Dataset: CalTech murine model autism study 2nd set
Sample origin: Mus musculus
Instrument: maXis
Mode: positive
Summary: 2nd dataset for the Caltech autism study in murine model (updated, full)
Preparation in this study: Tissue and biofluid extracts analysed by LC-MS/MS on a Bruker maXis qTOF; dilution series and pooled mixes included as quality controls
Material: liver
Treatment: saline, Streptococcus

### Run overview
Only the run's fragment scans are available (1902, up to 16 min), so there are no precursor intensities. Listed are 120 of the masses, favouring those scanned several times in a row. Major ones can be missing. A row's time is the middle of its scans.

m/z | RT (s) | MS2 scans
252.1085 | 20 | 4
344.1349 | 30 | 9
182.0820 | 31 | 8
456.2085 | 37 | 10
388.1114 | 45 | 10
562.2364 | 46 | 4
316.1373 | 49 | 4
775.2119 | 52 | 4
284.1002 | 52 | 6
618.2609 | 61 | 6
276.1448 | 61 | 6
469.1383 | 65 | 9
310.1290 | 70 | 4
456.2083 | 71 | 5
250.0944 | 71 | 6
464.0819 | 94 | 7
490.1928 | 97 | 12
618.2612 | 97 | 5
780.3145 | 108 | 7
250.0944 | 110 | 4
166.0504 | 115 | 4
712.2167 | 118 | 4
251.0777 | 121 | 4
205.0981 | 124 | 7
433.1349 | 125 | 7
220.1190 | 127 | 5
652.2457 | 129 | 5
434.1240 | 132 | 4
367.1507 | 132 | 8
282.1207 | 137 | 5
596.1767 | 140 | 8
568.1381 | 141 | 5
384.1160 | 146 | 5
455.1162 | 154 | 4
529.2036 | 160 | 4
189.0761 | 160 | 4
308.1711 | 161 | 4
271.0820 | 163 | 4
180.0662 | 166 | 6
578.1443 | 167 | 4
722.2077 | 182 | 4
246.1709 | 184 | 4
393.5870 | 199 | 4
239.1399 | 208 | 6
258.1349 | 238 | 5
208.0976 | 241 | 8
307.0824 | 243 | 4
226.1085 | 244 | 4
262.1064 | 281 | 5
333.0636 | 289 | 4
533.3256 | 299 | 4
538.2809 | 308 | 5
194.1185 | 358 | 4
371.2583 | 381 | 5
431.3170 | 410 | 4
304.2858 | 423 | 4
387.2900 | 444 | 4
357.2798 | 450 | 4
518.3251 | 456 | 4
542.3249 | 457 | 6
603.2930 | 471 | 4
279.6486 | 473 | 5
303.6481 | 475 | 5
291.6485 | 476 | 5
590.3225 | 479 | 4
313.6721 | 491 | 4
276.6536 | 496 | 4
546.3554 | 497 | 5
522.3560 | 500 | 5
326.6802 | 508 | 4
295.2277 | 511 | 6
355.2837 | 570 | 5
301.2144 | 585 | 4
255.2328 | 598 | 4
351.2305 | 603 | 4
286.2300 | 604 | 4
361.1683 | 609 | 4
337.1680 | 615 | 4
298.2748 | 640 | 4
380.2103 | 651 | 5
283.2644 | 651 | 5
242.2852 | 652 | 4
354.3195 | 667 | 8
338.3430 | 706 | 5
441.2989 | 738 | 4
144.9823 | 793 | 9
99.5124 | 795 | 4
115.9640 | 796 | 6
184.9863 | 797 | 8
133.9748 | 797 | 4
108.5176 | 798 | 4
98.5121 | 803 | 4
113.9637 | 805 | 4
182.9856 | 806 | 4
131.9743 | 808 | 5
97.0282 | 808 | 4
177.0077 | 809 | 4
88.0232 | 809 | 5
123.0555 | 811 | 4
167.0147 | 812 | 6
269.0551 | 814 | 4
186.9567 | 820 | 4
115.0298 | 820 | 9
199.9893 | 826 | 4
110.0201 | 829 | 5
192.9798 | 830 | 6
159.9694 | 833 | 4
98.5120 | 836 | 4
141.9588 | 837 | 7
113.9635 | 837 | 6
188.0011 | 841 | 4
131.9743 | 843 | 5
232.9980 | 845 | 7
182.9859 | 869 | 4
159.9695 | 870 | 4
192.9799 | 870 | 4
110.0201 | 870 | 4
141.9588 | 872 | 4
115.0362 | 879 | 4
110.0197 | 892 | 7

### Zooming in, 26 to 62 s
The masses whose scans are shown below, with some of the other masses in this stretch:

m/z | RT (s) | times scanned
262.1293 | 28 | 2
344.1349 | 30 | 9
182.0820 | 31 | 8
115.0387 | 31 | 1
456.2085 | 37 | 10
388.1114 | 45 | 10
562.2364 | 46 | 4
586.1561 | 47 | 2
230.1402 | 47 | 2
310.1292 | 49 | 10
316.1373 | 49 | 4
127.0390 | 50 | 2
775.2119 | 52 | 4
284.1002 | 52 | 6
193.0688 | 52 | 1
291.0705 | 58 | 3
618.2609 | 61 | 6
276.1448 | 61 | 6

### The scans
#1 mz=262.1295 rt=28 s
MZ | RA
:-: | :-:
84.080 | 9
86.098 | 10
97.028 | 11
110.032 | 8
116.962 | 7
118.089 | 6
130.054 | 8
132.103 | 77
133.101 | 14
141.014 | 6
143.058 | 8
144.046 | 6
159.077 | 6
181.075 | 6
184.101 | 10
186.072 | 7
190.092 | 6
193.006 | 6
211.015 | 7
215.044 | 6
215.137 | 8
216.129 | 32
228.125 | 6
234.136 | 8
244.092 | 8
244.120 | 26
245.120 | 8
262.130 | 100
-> Tentative composition C11H20NO6+. A better scan would help confirm this.

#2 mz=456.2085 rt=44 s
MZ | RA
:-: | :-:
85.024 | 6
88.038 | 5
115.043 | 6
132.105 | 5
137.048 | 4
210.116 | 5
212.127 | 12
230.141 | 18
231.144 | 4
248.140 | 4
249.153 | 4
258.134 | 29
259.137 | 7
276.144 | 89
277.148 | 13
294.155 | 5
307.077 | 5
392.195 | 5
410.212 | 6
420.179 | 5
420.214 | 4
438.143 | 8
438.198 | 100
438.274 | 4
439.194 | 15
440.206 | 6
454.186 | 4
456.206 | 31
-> Tentative composition C18H34NO12+. This spectrum alone may not be enough to confirm it.
Assigned peaks:
  258.134 C12H20NO5+
  276.144 C12H22NO6+
  294.155 C12H24NO7+
  438.198 C18H32NO11+ loss of H2O
  456.206 precursor

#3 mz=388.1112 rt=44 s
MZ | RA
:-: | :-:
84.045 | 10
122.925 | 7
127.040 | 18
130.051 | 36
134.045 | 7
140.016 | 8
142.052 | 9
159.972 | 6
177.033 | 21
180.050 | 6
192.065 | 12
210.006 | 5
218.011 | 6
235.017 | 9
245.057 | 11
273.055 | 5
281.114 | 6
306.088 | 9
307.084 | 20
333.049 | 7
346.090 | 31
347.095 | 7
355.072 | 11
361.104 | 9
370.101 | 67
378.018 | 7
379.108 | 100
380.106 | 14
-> Losses from the precursor: H2O to 370.101. By mass alone: 84.045 C4H6NO+.

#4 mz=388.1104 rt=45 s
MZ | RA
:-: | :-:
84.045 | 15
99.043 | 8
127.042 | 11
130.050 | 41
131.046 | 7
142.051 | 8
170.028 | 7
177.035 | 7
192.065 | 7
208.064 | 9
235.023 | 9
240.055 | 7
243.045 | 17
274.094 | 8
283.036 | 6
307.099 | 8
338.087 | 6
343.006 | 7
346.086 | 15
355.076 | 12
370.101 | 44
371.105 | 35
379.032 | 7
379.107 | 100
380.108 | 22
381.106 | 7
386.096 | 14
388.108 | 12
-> Losses from the precursor: H2O to 370.101. By mass alone: 130.050 C5H8NO3+, 84.045 C4H6NO+.

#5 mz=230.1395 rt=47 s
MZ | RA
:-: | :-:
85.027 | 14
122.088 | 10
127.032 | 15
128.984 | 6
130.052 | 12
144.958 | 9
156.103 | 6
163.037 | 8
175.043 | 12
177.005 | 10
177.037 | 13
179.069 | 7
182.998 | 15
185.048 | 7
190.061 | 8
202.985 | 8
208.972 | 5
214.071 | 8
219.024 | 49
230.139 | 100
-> Tentative composition C11H20NO4+. Possibly formed in the source.

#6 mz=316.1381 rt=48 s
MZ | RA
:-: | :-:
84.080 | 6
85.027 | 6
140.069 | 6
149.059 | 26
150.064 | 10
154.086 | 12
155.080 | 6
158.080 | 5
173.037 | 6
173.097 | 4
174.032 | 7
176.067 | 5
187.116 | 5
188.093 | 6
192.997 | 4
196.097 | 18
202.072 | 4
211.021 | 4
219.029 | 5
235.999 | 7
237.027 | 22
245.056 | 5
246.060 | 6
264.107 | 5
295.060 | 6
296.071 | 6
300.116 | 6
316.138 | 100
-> Tentative composition C12H23NNaO7+. Another ion of the same compound would help confirm this.

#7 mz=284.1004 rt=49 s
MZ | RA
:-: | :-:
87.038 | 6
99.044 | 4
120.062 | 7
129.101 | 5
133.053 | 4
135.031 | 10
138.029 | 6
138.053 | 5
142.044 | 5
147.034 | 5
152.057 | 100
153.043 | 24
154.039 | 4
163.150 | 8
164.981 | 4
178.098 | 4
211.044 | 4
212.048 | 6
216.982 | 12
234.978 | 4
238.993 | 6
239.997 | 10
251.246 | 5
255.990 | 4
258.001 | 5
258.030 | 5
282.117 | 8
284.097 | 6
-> C10H14N5O5+; most likely C10H13N5O5 as [M+H]+. No structure assigned. Class: Purine nucleosides.
Assigned peaks:
  99.044 C5H7O2+
  135.031 C5H3N4O+
  138.029 C5H4N3O2+
  152.057 C5H6N5O+
  153.043 C7H7NO3+•
  178.098 C9H12N3O+
  284.097 precursor
Candidates for C10H13N5O5 [M+H]+, with the chance of each:
  Guanosine, Nc1nc2c(ncn2C2OC(CO)C(O)C2O)c(=O)[nH]1, p=26%
  Crotonoside, Nc1nc(O)nc2c1ncn2C1OC(CO)C(O)C1O, p=5%
  other, p=69%

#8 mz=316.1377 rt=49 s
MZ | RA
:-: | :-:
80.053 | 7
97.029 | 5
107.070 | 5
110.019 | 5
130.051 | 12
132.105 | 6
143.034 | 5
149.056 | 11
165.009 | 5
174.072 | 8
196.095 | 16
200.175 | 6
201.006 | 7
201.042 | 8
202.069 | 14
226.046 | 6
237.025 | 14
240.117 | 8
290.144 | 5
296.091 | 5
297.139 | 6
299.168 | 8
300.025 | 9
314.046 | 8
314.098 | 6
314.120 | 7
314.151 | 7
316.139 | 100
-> Tentative composition C12H23NNaO7+. Another ion of the same compound would help confirm this.

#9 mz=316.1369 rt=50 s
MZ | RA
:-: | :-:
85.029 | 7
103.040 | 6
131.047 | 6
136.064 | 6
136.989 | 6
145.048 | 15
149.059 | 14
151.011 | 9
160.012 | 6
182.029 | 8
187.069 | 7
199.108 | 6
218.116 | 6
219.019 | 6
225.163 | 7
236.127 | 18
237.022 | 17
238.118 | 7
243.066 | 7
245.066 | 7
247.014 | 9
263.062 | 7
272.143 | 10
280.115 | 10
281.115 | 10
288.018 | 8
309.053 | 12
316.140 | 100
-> Losses from the precursor: 2 H2O to 280.115. By mass alone: 85.029 C4H5O2+.

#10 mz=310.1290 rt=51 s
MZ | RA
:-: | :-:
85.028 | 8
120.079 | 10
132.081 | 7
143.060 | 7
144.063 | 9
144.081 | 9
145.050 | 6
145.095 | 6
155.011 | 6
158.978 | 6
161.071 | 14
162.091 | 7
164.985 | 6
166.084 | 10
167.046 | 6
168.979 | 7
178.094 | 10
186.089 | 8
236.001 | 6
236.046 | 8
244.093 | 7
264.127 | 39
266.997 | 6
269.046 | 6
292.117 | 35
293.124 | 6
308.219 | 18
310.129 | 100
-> Ion formula C15H20NO6+; adduct and structure open. A better scan would help confirm this.

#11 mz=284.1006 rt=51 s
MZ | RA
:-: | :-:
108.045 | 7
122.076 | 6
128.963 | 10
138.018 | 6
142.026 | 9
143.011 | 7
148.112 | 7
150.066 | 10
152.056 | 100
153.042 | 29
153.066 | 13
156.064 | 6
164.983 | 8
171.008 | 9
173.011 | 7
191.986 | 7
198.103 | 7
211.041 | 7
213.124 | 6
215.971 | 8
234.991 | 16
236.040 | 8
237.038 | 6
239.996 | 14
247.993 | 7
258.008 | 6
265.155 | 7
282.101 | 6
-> C10H14N5O5+; most likely C10H13N5O5 as [M+H]+. No structure assigned. A better scan would help confirm this.
Assigned peaks:
  108.045 C6H6NO+
  138.018 C6H4NO3+
  150.066 C7H8N3O+
  152.056 C4H10NO5+
  153.042 C7H7NO3+•
  153.066 C7H9N2O2+
Candidates for C10H13N5O5 [M+H]+, with the chance of each:
  Guanosine, Nc1nc2c(ncn2C2OC(CO)C(O)C2O)c(=O)[nH]1, p=32%
  Nc1nc2c(ncn2CC2OC(O)C(O)C2O)c(=O)[nH]1, p=6%
  Crotonoside, Nc1nc(O)nc2c1ncn2C1OC(CO)C(O)C1O, p=4%
  7-beta-Ribofuranosylguanine, Nc1nc2ncn(C3OC(CO)C(O)C3O)c2c(=O)[nH]1, p=3%
  other, p=55%

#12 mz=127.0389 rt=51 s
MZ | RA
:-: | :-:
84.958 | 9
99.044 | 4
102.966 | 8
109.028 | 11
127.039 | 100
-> Tentative composition C6H7O3+.

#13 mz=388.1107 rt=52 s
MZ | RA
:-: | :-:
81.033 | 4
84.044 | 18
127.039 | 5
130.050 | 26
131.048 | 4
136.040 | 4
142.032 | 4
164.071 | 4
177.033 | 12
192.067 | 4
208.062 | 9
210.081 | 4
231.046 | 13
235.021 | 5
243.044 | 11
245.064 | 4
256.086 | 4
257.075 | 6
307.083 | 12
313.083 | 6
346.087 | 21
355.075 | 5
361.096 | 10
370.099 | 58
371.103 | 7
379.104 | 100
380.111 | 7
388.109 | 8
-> Losses from the precursor: H2O to 370.099. By mass alone: 130.050 C5H8NO3+, 84.044 C4H6NO+. Often a marker: 84.044 (glutamate or glutamine fragment); isomers are possible.

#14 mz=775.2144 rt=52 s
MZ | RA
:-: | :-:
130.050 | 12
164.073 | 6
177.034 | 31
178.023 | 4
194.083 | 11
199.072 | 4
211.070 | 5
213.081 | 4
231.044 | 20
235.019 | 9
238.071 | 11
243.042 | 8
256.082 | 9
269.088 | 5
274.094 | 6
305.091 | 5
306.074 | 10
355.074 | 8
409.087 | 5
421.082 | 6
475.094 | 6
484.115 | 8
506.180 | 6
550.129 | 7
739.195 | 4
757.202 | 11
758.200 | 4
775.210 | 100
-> Tentative composition C26H43N6O17S2+.
Assigned peaks:
  130.050 C5H8NO3+
  194.083 C10H12NO3+
  213.081 C8H13N4OS+
  238.071 C11H12NO5+
  739.195 C26H39N6O15S2+ loss of 2 H2O
  757.202 C26H41N6O16S2+ loss of H2O
  775.210 precursor
Candidates for C26H42N6O17S2 [M+H]+, with the chance of each:
  NC(CCC(=O)NC(CSSCC(NC(=O)CCC(NCC(=O)C(O)C(O)C(O)CO)C(=O)O)C(=O)NCC(=O)O)C(=O)NCC(=O)O)C(=O)O (in silico), p=17%
  other, p=83%

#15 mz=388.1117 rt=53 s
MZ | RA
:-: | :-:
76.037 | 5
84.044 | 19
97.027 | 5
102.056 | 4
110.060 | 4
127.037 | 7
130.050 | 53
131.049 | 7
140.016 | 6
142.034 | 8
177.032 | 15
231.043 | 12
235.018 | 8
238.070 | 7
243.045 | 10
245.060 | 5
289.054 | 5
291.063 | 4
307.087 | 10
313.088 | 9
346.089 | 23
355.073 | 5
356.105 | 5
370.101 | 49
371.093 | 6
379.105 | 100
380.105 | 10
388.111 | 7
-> Losses from the precursor: H2O to 370.101. By mass alone: 130.050 C5H8NO3+, 84.044 C4H6NO+. Often a marker: 84.044 (glutamate or glutamine fragment); isomers are possible.

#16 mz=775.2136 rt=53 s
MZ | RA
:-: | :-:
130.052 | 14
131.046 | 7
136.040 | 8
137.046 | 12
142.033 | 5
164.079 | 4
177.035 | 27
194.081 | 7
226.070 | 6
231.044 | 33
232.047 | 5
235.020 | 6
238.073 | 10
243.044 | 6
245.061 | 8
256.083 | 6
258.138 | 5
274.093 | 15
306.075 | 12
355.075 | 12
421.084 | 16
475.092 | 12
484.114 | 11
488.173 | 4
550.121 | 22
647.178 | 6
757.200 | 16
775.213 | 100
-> Tentative composition C26H43N6O17S2+.
Assigned peaks:
  136.040 C7H6NO2+
  142.033 C6H8NOS+
  258.138 C10H20N5OS+
  757.200 C26H41N6O16S2+ loss of H2O
  775.213 precursor
Candidates for C26H42N6O17S2 [M+H]+, with the chance of each:
  NC(CCC(=O)NC(CSSCC(NC(=O)CCC(NCC(=O)C(O)C(O)C(O)CO)C(=O)O)C(=O)NCC(=O)O)C(=O)NCC(=O)O)C(=O)O (in silico), p=17%
  other, p=83%

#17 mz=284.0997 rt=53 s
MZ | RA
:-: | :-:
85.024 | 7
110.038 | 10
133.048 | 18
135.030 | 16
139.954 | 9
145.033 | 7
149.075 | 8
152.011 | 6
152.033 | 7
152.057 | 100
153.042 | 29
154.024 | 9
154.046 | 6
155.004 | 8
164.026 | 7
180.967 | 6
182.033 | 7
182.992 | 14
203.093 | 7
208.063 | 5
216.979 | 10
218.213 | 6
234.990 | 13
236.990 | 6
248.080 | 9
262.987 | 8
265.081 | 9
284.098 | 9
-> C10H14N5O5+; most likely C10H13N5O5 as [M+H]+. No structure assigned.
Assigned peaks:
  135.030 C5H3N4O+
  152.057 C5H6N5O+
  153.042 C7H7NO3+•
  154.024 C5H4N3O3+
  284.098 precursor
Candidates for C10H13N5O5 [M+H]+, with the chance of each:
  Guanosine, Nc1nc2c(ncn2C2OC(CO)C(O)C2O)c(=O)[nH]1, p=36%
  Nc1nc2c(ncn2CC2OC(O)C(O)C2O)c(=O)[nH]1, p=9%
  Crotonoside, Nc1nc(O)nc2c1ncn2C1OC(CO)C(O)C1O, p=9%
  7-beta-Ribofuranosylguanine, Nc1nc2ncn(C3OC(CO)C(O)C3O)c2c(=O)[nH]1, p=4%
  other, p=42%

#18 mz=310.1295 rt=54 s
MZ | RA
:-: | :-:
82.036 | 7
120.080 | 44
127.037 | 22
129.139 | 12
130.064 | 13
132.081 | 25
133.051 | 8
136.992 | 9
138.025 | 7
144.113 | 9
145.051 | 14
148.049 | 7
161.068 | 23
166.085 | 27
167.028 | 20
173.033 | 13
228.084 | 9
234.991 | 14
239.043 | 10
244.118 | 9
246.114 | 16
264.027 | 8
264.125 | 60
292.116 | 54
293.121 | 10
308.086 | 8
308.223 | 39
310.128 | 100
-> Ion formula C15H20NO6+; adduct and structure open.

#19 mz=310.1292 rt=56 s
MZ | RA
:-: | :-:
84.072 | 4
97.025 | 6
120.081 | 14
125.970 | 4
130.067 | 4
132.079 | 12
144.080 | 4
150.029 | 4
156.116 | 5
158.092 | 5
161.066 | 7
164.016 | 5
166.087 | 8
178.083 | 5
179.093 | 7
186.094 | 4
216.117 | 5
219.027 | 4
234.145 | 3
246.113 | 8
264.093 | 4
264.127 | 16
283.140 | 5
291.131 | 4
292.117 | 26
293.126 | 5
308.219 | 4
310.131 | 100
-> Tentative composition C15H20NO6+.

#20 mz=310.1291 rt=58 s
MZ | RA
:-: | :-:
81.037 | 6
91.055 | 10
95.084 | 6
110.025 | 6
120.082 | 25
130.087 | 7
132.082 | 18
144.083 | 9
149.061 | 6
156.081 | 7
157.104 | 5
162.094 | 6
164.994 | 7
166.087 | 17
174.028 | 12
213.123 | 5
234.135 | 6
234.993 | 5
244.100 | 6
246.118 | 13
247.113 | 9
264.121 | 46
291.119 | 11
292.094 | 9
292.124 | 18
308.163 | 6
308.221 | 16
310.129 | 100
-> Tentative composition C15H20NO6+.

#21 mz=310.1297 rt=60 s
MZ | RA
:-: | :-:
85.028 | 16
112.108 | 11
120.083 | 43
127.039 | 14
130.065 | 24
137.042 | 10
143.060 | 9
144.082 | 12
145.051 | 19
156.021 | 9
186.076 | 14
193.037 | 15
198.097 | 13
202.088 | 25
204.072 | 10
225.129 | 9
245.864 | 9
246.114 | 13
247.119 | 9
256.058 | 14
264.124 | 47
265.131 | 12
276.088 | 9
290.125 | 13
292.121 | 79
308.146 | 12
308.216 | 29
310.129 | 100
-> Tentative composition C15H20NO6+.

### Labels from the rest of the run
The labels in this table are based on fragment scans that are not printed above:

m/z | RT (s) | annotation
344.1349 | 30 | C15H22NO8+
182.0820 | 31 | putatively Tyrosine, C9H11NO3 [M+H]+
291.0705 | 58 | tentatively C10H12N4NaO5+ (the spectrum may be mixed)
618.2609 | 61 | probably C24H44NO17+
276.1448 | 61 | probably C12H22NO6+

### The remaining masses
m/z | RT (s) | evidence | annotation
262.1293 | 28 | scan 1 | tentatively C11H20NO6+
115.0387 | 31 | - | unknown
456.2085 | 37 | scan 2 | tentatively C18H34NO12+
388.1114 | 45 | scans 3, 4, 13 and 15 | unknown
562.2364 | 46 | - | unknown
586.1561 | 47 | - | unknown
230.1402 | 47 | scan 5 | tentatively C11H20NO4+
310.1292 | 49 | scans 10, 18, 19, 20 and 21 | probably C15H20NO6+
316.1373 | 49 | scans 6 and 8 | tentatively C12H23NNaO7+
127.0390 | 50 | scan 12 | tentatively C6H7O3+
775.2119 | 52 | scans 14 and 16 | tentatively C26H43N6O17S2+
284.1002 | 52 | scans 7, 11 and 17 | probably C10H13N5O5 [M+H]+
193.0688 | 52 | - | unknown